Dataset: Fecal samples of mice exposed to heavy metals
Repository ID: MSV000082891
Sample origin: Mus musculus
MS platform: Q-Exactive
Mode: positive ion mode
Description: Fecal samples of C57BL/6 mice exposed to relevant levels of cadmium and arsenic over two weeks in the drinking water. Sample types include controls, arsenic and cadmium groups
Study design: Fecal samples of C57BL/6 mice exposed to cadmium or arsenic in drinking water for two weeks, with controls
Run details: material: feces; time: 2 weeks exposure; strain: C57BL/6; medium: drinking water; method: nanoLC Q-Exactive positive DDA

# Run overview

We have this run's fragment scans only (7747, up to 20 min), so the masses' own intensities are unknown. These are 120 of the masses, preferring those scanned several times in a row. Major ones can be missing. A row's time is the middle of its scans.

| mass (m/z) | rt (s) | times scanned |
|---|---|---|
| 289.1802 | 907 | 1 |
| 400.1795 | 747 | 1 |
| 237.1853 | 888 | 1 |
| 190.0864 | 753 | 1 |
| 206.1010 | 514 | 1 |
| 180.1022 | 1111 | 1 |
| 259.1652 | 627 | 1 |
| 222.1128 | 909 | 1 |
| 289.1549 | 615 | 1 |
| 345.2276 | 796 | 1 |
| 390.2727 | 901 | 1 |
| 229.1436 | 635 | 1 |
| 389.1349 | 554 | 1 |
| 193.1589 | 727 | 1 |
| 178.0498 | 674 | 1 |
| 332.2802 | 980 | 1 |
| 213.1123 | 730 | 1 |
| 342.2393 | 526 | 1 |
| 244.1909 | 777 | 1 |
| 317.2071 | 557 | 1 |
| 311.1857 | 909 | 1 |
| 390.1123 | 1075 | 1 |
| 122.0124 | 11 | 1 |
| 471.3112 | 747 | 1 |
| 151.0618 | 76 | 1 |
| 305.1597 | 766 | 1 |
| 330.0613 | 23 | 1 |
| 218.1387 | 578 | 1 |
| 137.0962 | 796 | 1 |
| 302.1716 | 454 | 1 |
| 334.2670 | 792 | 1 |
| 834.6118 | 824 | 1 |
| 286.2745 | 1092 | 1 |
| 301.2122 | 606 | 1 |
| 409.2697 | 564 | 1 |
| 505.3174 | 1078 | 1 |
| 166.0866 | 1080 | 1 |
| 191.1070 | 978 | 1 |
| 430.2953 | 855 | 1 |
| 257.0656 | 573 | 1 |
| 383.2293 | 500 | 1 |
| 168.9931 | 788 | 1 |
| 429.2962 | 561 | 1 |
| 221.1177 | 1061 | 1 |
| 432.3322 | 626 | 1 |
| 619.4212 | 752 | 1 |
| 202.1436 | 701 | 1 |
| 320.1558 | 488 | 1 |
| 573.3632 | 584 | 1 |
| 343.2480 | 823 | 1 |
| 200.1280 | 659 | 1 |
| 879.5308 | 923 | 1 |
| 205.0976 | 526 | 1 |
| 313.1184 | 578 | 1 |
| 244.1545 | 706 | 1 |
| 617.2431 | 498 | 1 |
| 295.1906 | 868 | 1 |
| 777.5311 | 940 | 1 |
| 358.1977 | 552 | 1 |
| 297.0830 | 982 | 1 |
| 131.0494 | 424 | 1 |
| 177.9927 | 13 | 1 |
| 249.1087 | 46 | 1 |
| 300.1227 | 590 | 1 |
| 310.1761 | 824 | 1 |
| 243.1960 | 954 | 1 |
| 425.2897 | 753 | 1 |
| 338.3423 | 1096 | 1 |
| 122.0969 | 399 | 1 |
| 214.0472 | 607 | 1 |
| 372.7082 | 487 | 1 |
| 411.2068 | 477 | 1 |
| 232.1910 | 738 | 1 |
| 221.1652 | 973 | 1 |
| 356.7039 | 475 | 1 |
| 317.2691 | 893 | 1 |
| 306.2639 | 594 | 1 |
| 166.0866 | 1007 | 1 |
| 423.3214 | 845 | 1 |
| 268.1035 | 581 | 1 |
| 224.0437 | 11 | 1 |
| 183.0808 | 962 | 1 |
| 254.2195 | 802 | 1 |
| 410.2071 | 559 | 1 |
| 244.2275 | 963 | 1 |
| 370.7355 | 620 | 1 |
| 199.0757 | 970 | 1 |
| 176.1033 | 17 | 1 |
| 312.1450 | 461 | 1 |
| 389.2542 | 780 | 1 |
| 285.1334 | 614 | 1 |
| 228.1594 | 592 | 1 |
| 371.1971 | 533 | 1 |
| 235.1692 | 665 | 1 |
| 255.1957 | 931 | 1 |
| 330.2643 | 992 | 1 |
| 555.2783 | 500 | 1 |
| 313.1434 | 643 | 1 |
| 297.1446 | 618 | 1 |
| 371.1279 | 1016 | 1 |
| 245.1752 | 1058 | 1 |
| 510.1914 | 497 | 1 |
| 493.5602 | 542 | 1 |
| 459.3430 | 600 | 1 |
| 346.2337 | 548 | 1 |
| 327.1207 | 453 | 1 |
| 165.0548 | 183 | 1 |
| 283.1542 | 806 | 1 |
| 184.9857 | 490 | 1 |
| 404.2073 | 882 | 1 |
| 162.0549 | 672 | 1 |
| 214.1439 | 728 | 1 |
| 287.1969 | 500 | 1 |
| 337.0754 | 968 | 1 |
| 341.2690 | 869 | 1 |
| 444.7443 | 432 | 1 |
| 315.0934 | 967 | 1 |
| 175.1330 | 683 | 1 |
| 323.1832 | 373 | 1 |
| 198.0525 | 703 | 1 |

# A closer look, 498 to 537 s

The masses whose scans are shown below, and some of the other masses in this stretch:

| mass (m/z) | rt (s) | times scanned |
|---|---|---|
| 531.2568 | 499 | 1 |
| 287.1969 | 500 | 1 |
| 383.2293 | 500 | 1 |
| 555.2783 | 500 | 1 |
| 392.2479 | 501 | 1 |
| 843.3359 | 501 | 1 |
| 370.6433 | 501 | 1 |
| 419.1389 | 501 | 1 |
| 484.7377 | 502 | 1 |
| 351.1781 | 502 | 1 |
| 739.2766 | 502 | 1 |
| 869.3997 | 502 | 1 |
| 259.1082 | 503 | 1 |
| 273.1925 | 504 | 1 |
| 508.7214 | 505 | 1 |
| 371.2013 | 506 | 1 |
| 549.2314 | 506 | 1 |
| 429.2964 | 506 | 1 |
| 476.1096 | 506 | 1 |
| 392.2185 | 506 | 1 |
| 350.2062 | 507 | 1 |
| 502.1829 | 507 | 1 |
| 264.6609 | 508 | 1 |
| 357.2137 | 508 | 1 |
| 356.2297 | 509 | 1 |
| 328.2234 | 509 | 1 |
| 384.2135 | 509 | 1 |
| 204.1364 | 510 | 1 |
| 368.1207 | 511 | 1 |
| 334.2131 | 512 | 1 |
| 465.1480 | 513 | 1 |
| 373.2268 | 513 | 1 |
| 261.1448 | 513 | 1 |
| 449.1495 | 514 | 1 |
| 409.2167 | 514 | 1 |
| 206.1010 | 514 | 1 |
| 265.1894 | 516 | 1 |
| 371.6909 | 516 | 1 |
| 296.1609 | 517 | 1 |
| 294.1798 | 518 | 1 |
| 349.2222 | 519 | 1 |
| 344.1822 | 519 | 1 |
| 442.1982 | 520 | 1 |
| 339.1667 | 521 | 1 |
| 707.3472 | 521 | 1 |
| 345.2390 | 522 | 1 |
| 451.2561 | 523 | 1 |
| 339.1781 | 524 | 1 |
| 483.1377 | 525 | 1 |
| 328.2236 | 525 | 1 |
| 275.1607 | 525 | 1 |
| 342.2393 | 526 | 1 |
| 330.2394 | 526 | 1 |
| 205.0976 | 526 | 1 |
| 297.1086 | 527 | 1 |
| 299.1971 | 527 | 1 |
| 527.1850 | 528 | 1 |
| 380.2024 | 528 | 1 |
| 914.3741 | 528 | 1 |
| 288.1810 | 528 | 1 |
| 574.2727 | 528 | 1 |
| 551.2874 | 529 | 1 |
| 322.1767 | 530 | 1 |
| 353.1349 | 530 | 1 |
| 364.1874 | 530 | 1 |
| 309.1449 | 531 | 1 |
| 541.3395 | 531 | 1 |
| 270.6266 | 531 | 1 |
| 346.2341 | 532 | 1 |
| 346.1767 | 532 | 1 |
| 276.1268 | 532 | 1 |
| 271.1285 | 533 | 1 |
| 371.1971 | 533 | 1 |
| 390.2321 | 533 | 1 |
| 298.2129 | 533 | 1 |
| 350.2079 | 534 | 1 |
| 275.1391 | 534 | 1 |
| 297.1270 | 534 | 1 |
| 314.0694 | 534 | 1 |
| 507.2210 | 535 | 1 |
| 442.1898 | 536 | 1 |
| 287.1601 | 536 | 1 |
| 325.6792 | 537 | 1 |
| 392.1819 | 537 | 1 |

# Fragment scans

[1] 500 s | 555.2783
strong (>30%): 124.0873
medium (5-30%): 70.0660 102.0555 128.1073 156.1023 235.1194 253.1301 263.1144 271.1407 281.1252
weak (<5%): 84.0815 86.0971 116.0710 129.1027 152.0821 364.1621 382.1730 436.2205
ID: Likely formula C24H38N6O9 ([M+H]+, ion C24H39N6O9+).
Peak assignments: 156.1023 C8H14NO2+; 128.1073 C7H14NO+; 124.0873 C6H10N3+; 102.0555 C4H8NO2+; 86.0971 C5H12N+; 70.0660 C4H8N+
Possible structures for C24H38N6O9 [M+H]+ (probability): CCC(C)C(NC(=O)C(CCC(=O)O)NC(C)=O)C(=O)NC(Cc1cn(C)cn1)C(=O)NC(CO)C(=O)OC (in silico): 13%; CCC(C)C(NC(=O)C(C)O)C(=O)NC(Cc1cn(C)cn1)C(=O)NC(C)C(=O)NC(CCC(=O)O)C(=O)O (in silico): 4%; not listed: 83%

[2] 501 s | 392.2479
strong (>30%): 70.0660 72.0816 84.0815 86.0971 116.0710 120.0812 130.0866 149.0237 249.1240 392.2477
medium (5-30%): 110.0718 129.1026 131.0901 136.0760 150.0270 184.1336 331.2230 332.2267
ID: Precursor loses C2H4O2 to 332.2267. Small ions: 120.0812 C8H10N+, 116.0710 C5H10NO2+, 110.0718 C5H8N3+, 86.0971 C5H12N+, 84.0815 C5H10N+, 72.0816 C4H10N+, 70.0660 C4H8N+.

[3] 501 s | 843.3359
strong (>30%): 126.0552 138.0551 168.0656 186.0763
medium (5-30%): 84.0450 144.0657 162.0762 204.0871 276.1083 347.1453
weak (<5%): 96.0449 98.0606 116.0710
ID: Small ions: 144.0657 C6H10NO3+, 84.0450 C4H6NO+.

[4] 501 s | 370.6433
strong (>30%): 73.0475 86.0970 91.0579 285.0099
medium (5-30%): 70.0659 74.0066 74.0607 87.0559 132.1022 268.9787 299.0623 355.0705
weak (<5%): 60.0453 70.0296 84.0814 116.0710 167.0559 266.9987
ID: Likely siloxane background ion.

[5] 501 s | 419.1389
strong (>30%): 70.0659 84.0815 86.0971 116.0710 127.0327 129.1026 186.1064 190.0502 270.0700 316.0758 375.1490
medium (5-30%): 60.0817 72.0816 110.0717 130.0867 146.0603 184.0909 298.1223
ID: Precursor loses CO2 to 375.1490. Candidate ion formulas, none certain: C19H23N4O5S+ 0.51. Top candidate: [M+H]+ of C19H22N4O5S. Under C19H23N4O5S+: fragment formulas: 375.1490 C18H23N4O3S+, 316.0758 C15H14N3O3S+, 298.1223 C13H20N3O3S+, 270.0700 C14H12N3OS+, 190.0502 C10H8NO3+, 186.1064 C8H16N3S+, 184.0909 C8H14N3S+, 146.0603 C9H8NO+, 130.0867 C6H12NO2+, 129.1026 C6H13N2O+, 127.0327 C5H7N2S+, 116.0710 C5H10NO2+, 110.0717 C5H8N3+, 86.0971 C5H12N+, 84.0815 C5H10N+, 72.0816 C4H10N+, 70.0659 C4H8N+, 60.0817 C3H10N+.

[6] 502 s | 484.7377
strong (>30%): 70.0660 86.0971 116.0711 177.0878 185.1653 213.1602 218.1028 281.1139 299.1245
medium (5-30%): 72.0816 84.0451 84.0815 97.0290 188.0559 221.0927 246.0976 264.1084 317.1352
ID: Small ions: 116.0711 C5H10NO2+, 97.0290 C5H5O2+, 86.0971 C5H12N+, 84.0815 C5H10N+, 84.0451 C4H6NO+, 72.0816 C4H10N+, 70.0660 C4H8N+.

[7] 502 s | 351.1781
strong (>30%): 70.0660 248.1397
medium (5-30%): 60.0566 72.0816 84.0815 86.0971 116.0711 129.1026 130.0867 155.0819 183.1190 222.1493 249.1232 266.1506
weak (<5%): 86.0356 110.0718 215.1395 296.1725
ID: Small ions: 116.0711 C5H10NO2+, 86.0971 C5H12N+, 84.0815 C5H10N+, 72.0816 C4H10N+, 70.0660 C4H8N+.

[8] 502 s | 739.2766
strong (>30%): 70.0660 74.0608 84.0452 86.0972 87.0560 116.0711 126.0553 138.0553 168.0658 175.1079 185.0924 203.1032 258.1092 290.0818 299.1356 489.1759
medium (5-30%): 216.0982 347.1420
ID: Likely formula C27H46N8O12S2 ([M+H]+, ion C27H47N8O12S2+).
Peak assignments: 216.0982 C8H14N3O4+; 203.1032 C8H15N2O4+; 185.0924 C8H13N2O3+; 175.1079 C7H15N2O3+; 168.0658 C8H10NO3+; 138.0553 C7H8NO2+; 126.0553 C6H8NO2+; 116.0711 C5H10NO2+; 87.0560 C3H7N2O+; 86.0972 C5H12N+; 84.0452 C4H6NO+; 74.0608 C3H8NO+; 70.0660 C4H8N+

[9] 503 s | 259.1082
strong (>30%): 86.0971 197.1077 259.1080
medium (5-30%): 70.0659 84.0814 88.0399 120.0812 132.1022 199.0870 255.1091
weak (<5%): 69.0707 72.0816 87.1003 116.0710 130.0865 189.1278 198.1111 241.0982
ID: Best ion formula, uncertain: C14H15N2O3+.
Peak assignments: 259.1080 C14H15N2O3+ precursor; 199.0870 C12H11N2O+ (C2H4O2 lost); 197.1077 C13H13N2+ (CH2O3 lost); 120.0812 C8H10N+; 116.0710 C5H10NO2+; 88.0399 C3H6NO2+; 84.0814 C5H10N+; 72.0816 C4H10N+; 70.0659 C4H8N+

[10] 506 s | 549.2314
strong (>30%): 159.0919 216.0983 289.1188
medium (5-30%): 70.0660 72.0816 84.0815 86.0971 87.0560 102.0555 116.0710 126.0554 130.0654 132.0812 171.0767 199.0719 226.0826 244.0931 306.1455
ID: Best ion formula, uncertain: C24H33N6O9+. Likely class: Polypeptides.
Peak assignments: 306.1455 C15H20N3O4+; 289.1188 C15H17N2O4+; 244.0931 C9H14N3O5+; 226.0826 C9H12N3O4+; 216.0983 C8H14N3O4+; 199.0719 C8H11N2O4+; 171.0767 C7H11N2O3+; 159.0919 C10H11N2+; 132.0812 C9H10N+; 130.0654 C9H8N+; 126.0554 C6H8NO2+; 116.0710 C5H10NO2+; 102.0555 C4H8NO2+; 87.0560 C3H7N2O+; 86.0971 C5H12N+; 84.0815 C5H10N+; 72.0816 C4H10N+; 70.0660 C4H8N+

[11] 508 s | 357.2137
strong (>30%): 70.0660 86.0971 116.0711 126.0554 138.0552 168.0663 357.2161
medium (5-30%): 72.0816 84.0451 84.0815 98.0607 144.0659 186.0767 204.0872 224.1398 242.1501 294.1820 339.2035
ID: Likely formula C16H28N4O5 ([M+H]+, ion C16H29N4O5+).
Peak assignments: 357.2161 C16H29N4O5+ precursor; 339.2035 C16H27N4O4+ (H2O lost); 294.1820 C15H24N3O3+ (CH5NO2 lost); 242.1501 C11H20N3O3+; 224.1398 C11H18N3O2+; 204.0872 C8H14NO5+; 186.0767 C8H12NO4+; 168.0663 C8H10NO3+; 144.0659 C6H10NO3+; 138.0552 C7H8NO2+; 126.0554 C6H8NO2+; 116.0711 C5H10NO2+; 98.0607 C5H8NO+; 86.0971 C5H12N+; 84.0815 C5H10N+; 84.0451 C4H6NO+; 72.0816 C4H10N+; 70.0660 C4H8N+
Possible structures for C16H28N4O5 [M+H]+ (probability): Gln-Leu-Pro, CC(C)CC(NC(=O)C(N)CCC(N)=O)C(=O)N1CCCC1C(=O)O: 7%; Leu-Gln-Pro, CC(C)CC(N)C(=O)NC(CCC(N)=O)C(=O)N1CCCC1C(=O)O: 4%; Gln-Ile-Pro, CCC(C)C(NC(=O)C(N)CCC(N)=O)C(=O)N1CCCC1C(=O)O: 4%; not listed: 85%

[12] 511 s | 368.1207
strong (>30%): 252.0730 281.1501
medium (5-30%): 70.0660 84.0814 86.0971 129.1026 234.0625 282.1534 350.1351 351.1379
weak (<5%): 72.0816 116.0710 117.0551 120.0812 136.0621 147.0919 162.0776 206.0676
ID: Likely formula C14H17N5O7 ([M+H]+, ion C14H18N5O7+).
Peak assignments: 252.0730 C9H10N5O4+; 206.0676 C8H8N5O2+; 129.1026 C6H13N2O+; 117.0551 C5H9O3+; 116.0710 C5H10NO2+; 86.0971 C5H12N+; 84.0814 C5H10N+; 70.0660 C4H8N+
Possible structures for C14H17N5O7 [M+H]+ (probability): O=C(O)CC(Nc1ncnc2c1ncn2C1CC(O)C(CO)O1)C(=O)O (in silico): 22%; not listed: 78%

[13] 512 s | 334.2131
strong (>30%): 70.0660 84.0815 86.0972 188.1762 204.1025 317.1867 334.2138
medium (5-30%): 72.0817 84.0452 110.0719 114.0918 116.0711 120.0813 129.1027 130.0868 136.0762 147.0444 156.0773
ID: Likely formula C18H27N3O3 ([M+H]+, ion C18H28N3O3+).
Peak assignments: 334.2138 C18H28N3O3+ precursor; 317.1867 C18H25N2O3+ (NH3 lost); 204.1025 C12H14NO2+; 188.1762 C9H22N3O+; 156.0773 C6H10N3O2+; 147.0444 C9H7O2+; 136.0762 C8H10NO+; 130.0868 C6H12NO2+; 129.1027 C6H13N2O+; 120.0813 C8H10N+; 116.0711 C5H10NO2+; 114.0918 C6H12NO+; 110.0719 C5H8N3+; 86.0972 C5H12N+; 84.0815 C5H10N+; 84.0452 C4H6NO+; 72.0817 C4H10N+; 70.0660 C4H8N+
Possible structures for C18H27N3O3 [M+H]+ (probability): CC(=O)NCCCCNCCCNC(=O)C=Cc1ccc(O)cc1 (in silico): 12%; CC(=O)NCCCNCCCCNC(=O)C=Cc1ccc(O)cc1 (in silico): 8%; not listed: 80%

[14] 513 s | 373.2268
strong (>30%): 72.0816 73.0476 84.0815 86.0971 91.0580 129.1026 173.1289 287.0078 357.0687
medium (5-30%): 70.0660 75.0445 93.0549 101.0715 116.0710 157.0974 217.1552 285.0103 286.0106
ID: Small ions: 116.0710 C5H10NO2+, 101.0715 C4H9N2O+, 93.0549 C3H9O3+, 86.0971 C5H12N+, 84.0815 C5H10N+, 75.0445 C3H7O2+, 72.0816 C4H10N+, 70.0660 C4H8N+.

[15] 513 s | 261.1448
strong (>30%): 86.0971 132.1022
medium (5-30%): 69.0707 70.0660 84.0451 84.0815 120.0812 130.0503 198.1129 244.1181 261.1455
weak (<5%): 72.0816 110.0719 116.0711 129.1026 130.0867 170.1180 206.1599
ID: Formula C11H20N2O5, ion [M+H]+. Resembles gamma-Glutamylleucine (CC(C)CC(N=C(O)CCC(N)C(=O)O)C(=O)O) but not peak for peak; possibly an isomer.
Peak assignments: 261.1455 C11H21N2O5+ precursor; 244.1181 C11H18NO5+ (NH3 lost); 198.1129 C10H16NO3+ (CH5NO2 lost); 170.1180 C9H16NO2+ (C2H5NO3 lost); 132.1022 C6H14NO2+; 130.0503 C5H8NO3+; 86.0971 C5H12N+; 84.0451 C4H6NO+

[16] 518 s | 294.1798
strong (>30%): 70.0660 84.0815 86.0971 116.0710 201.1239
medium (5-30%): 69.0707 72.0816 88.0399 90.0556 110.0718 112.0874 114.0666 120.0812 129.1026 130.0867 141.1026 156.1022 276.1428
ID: Likely formula C15H23N3O3 ([M+H]+, ion C15H24N3O3+).
Peak assignments: 201.1239 C9H17N2O3+ (C6H7N lost); 156.1022 C8H14NO2+; 141.1026 C7H13N2O+; 130.0867 C6H12NO2+; 129.1026 C6H13N2O+; 120.0812 C8H10N+; 116.0710 C5H10NO2+; 114.0666 C4H8N3O+; 112.0874 C5H10N3+; 110.0718 C5H8N3+; 90.0556 C3H8NO2+; 88.0399 C3H6NO2+; 86.0971 C5H12N+; 84.0815 C5H10N+; 72.0816 C4H10N+; 70.0660 C4H8N+; 69.0707 C5H9+

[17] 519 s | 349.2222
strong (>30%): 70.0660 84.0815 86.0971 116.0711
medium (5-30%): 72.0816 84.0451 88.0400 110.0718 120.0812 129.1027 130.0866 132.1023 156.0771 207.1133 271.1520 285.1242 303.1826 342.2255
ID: Small ions: 156.0771 C6H10N3O2+, 120.0812 C8H10N+, 116.0711 C5H10NO2+, 88.0400 C3H6NO2+, 86.0971 C5H12N+, 84.0815 C5H10N+, 84.0451 C4H6NO+, 72.0816 C4H10N+, 70.0660 C4H8N+.

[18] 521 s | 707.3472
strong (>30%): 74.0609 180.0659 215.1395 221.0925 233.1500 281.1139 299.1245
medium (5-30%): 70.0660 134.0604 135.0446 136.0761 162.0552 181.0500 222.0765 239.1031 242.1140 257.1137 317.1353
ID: Small ions: 74.0609 C3H8NO+, 70.0660 C4H8N+.

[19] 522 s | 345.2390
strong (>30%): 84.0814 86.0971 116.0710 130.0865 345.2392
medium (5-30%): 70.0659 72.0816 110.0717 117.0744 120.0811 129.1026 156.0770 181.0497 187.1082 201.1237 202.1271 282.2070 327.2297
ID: Likely formula C17H32N2O5 ([M+H]+, ion C17H33N2O5+).
Peak assignments: 345.2392 C17H33N2O5+ precursor; 327.2297 C17H31N2O4+ (H2O lost); 282.2070 C16H28NO3+ (CH5NO2 lost); 201.1237 C9H17N2O3+; 187.1082 C8H15N2O3+; 181.0497 C9H9O4+; 130.0865 C6H12NO2+; 129.1026 C6H13N2O+; 120.0811 C8H10N+; 116.0710 C5H10NO2+; 86.0971 C5H12N+; 84.0814 C5H10N+; 72.0816 C4H10N+; 70.0659 C4H8N+
Possible structures for C17H32N2O5 [M+H]+ (probability): NCCCCC(NC(=O)CCCCCCCCCC(=O)O)C(=O)O (in silico): 7%; NC(CCCCNC(=O)CCCCCCCCCC(=O)O)C(=O)O (in silico): 3%; not listed: 90%

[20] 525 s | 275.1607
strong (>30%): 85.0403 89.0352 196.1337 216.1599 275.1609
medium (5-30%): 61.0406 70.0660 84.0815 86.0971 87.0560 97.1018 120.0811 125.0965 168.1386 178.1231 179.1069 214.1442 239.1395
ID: Best ion formula, uncertain: C12H23N2O5+.
Peak assignments: 275.1609 C12H23N2O5+ precursor; 239.1395 C12H19N2O3+ (2 H2O lost); 216.1599 C11H22NO3+ (CHNO2 lost); 214.1442 C11H20NO3+ (CH3NO2 lost); 196.1337 C11H18NO2+ (CH5NO3 lost); 179.1069 C11H15O2+; 178.1231 C11H16NO+; 168.1386 C10H18NO+; 125.0965 C8H13O+; 120.0811 C8H10N+; 97.1018 C7H13+; 89.0352 C2H5N2O2+; 87.0560 C3H7N2O+; 86.0971 C5H12N+; 85.0403 C3H5N2O+; 84.0815 C5H10N+; 70.0660 C4H8N+

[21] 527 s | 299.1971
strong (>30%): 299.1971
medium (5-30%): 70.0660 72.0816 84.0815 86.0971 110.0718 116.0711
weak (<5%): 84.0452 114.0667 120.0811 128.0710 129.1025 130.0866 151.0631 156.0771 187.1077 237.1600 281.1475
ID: Best ion formula, uncertain: C15H27N2O4+.
Peak assignments: 299.1971 C15H27N2O4+ precursor; 237.1600 C13H21N2O2+ (C2H6O2 lost); 187.1077 C8H15N2O3+; 151.0631 C8H9NO2+•; 130.0866 C6H12NO2+; 129.1025 C6H13N2O+; 128.0710 C6H10NO2+; 120.0811 C8H10N+; 116.0711 C5H10NO2+; 86.0971 C5H12N+; 84.0815 C5H10N+; 84.0452 C4H6NO+; 72.0816 C4H10N+; 70.0660 C4H8N+

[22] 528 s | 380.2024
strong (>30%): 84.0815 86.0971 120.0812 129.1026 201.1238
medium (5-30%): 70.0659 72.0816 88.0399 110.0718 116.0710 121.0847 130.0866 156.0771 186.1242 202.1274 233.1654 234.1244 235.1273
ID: Best ion formula, uncertain: C18H27N4O5+. What was isolated is the M+1 isotope of that ion.

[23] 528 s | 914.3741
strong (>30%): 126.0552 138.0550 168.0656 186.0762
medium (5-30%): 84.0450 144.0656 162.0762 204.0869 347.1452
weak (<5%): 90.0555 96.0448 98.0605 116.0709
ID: Small ions: 144.0656 C6H10NO3+, 84.0450 C4H6NO+.

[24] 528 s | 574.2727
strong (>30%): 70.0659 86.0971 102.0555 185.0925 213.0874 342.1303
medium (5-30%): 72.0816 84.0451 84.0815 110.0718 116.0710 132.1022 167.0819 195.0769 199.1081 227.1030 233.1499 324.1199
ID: Likely formula C24H39N5O11 ([M+H]+, ion C24H40N5O11+).
Peak assignments: 342.1303 C14H20N3O7+; 324.1199 C14H18N3O6+; 233.1499 C10H21N2O4+; 227.1030 C10H15N2O4+; 213.0874 C9H13N2O4+; 199.1081 C9H15N2O3+; 195.0769 C9H11N2O3+; 185.0925 C8H13N2O3+; 167.0819 C8H11N2O2+; 132.1022 C6H14NO2+; 116.0710 C5H10NO2+; 110.0718 C5H8N3+; 102.0555 C4H8NO2+; 86.0971 C5H12N+; 84.0815 C5H10N+; 84.0451 C4H6NO+; 72.0816 C4H10N+; 70.0659 C4H8N+

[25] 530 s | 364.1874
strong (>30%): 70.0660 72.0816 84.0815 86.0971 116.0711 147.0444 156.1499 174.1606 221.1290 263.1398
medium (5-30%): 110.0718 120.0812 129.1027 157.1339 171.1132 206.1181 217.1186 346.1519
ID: Likely formula C18H25N3O5 ([M+H]+, ion C18H26N3O5+).
Peak assignments: 263.1398 C14H19N2O3+; 221.1290 C12H17N2O2+; 217.1186 C9H17N2O4+; 206.1181 C12H16NO2+; 174.1606 C8H20N3O+; 171.1132 C8H15N2O2+; 157.1339 C8H17N2O+; 156.1499 C8H18N3+; 147.0444 C9H7O2+; 129.1027 C6H13N2O+; 120.0812 C8H10N+; 116.0711 C5H10NO2+; 110.0718 C5H8N3+; 86.0971 C5H12N+; 84.0815 C5H10N+; 72.0816 C4H10N+; 70.0660 C4H8N+

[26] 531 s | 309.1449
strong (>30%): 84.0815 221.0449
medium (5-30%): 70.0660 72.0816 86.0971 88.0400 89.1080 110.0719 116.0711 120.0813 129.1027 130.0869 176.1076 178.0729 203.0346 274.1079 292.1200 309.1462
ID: Best ion formula, uncertain: C15H21N2O5+.
Peak assignments: 309.1462 C15H21N2O5+ precursor; 292.1200 C15H18NO5+ (NH3 lost); 274.1079 C15H16NO4+ (H2O + NH3 lost); 221.0449 C11H9O5+ (C4H12N2 lost); 176.1076 C11H14NO+; 130.0869 C6H12NO2+; 129.1027 C6H13N2O+; 120.0813 C8H10N+; 116.0711 C5H10NO2+; 89.1080 C4H13N2+; 88.0400 C3H6NO2+; 86.0971 C5H12N+; 84.0815 C5H10N+; 72.0816 C4H10N+; 70.0660 C4H8N+

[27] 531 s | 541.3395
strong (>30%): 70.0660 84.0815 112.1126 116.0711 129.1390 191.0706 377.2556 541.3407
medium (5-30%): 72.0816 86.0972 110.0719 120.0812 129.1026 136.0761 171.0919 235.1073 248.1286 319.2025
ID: Likely formula C30H44N4O5 ([M+H]+, ion C30H45N4O5+).
Peak assignments: 541.3407 C30H45N4O5+ precursor; 377.2556 C20H33N4O3+; 319.2025 C18H27N2O3+; 248.1286 C14H18NO3+; 191.0706 C11H11O3+; 171.0919 C11H11N2+; 136.0761 C8H10NO+; 129.1390 C7H17N2+; 129.1026 C6H13N2O+; 120.0812 C8H10N+; 116.0711 C5H10NO2+; 112.1126 C7H14N+; 110.0719 C5H8N3+; 86.0972 C5H12N+; 84.0815 C5H10N+; 72.0816 C4H10N+; 70.0660 C4H8N+

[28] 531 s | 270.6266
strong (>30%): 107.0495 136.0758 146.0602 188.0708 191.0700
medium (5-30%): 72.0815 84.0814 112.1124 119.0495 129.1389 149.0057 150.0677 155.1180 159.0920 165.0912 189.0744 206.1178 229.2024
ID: Unassigned.

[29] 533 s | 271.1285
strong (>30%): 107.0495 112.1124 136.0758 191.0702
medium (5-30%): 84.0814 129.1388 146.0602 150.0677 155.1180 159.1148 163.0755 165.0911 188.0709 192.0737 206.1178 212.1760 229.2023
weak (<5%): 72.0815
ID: Small ions: 129.1388 C7H17N2+, 112.1124 C7H14N+, 84.0814 C5H10N+. Candidate ion formulas, none certain: C12H19N2O5+ 0.31.

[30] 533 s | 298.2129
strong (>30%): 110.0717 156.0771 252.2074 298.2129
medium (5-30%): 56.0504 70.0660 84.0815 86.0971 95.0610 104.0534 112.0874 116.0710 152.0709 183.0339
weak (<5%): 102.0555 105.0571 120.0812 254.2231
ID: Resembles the [M+H]+ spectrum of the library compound (CCCCCCCCC(=O)NC(Cc1c[nH]cn1)C(=O)O, m/z 296.1969); the precursor differs by +H2. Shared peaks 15, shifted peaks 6. Ion C15H28N3O3+, neutral C15H27N3O3. The link is tentative.
Peak assignments: 298.2129 C15H28N3O3+ precursor; 254.2231 C14H28N3O+ (CO2 lost); 252.2074 C14H26N3O+ (CH2O2 lost); 156.0771 C6H10N3O2+; 120.0812 C8H10N+; 116.0710 C5H10NO2+; 112.0874 C5H10N3+; 110.0717 C5H8N3+; 95.0610 C5H7N2+; 86.0971 C5H12N+; 84.0815 C5H10N+; 70.0660 C4H8N+; 56.0504 C3H6N+

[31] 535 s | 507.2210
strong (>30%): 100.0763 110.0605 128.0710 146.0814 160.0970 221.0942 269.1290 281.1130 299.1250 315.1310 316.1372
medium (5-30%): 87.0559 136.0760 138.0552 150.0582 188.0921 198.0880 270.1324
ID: Small ions: 146.0814 C6H12NO3+, 110.0605 C6H8NO+, 100.0763 C5H10NO+, 87.0559 C3H7N2O+.

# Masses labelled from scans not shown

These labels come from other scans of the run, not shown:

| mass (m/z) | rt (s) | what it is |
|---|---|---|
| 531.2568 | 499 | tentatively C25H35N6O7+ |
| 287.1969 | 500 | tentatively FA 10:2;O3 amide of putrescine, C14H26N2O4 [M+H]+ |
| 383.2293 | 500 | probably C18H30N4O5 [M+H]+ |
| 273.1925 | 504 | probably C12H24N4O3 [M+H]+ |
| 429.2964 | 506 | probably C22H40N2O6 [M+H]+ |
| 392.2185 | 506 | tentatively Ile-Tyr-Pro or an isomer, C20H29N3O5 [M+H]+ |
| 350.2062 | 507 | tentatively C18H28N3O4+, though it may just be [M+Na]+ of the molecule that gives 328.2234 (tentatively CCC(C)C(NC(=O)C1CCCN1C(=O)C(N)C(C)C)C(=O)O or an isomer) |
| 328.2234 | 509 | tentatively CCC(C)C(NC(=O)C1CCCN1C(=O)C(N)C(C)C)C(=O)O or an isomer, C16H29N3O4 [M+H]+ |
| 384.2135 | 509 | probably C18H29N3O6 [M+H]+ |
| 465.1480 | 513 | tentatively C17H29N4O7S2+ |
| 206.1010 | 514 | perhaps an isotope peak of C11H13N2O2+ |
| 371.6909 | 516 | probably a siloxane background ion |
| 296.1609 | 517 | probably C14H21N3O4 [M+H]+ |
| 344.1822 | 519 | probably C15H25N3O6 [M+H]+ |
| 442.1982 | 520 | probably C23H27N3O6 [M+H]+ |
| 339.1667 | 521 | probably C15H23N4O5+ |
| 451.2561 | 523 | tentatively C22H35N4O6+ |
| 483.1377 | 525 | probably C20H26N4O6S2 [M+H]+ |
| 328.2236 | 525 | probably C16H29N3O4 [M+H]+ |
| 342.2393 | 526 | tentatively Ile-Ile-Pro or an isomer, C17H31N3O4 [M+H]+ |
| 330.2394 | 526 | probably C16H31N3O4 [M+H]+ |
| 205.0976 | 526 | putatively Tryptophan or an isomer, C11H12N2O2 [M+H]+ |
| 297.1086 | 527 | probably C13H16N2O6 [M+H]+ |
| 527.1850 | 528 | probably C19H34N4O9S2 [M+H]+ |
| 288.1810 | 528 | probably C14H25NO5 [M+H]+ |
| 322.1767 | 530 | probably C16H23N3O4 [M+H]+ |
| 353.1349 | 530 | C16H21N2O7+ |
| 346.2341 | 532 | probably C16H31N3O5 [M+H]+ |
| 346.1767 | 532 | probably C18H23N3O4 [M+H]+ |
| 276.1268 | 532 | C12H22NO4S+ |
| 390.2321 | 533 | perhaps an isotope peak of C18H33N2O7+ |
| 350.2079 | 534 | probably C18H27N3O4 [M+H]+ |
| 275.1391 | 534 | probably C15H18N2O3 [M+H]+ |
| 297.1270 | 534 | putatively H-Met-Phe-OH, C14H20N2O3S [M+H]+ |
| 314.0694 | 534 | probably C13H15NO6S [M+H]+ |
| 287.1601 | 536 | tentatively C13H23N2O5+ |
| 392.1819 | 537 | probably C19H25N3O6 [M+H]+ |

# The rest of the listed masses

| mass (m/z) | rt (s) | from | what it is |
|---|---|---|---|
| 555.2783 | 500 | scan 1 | probably C24H38N6O9 [M+H]+ |
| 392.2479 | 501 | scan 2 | not assigned |
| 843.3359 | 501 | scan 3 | not assigned |
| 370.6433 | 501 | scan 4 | probably a siloxane background ion |
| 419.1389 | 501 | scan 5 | not assigned |
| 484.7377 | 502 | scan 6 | not assigned |
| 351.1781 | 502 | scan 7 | not assigned |
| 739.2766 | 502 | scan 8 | probably C27H46N8O12S2 [M+H]+ |
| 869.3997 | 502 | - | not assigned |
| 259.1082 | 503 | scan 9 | tentatively C14H15N2O3+ |
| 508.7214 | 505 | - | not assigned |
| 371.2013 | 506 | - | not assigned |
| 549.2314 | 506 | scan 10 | tentatively C24H33N6O9+ |
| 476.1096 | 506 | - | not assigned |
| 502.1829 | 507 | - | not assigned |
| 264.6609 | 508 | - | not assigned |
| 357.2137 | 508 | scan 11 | probably C16H28N4O5 [M+H]+ |
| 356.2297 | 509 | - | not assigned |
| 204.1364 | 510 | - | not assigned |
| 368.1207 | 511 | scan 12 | probably C14H17N5O7 [M+H]+ |
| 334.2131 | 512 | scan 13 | probably C18H27N3O3 [M+H]+ |
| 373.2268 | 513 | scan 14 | not assigned |
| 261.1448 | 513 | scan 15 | tentatively gamma-Glutamylleucine or an isomer, C11H20N2O5 [M+H]+ |
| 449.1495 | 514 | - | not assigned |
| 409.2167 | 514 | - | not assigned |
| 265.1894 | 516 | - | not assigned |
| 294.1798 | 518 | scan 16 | probably C15H23N3O3 [M+H]+ |
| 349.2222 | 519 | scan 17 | not assigned |
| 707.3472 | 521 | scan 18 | not assigned |
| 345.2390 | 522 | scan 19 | probably C17H32N2O5 [M+H]+ |
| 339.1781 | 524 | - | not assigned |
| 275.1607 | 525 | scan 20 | tentatively C12H23N2O5+ |
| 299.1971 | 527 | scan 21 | tentatively C15H27N2O4+ |
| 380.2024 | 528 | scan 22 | perhaps an isotope peak of C18H27N4O5+ |
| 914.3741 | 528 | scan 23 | not assigned |
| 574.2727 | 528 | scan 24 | probably C24H39N5O11 [M+H]+ |
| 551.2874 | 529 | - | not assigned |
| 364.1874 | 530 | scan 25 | probably C18H25N3O5 [M+H]+ |
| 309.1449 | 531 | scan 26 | tentatively C15H21N2O5+ |
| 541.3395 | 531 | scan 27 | probably C30H44N4O5 [M+H]+ |
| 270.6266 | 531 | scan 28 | not assigned |
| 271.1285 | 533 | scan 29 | not assigned |
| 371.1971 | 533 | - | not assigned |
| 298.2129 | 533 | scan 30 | probably C15H27N3O3 [M+H]+ |
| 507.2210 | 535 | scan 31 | not assigned |
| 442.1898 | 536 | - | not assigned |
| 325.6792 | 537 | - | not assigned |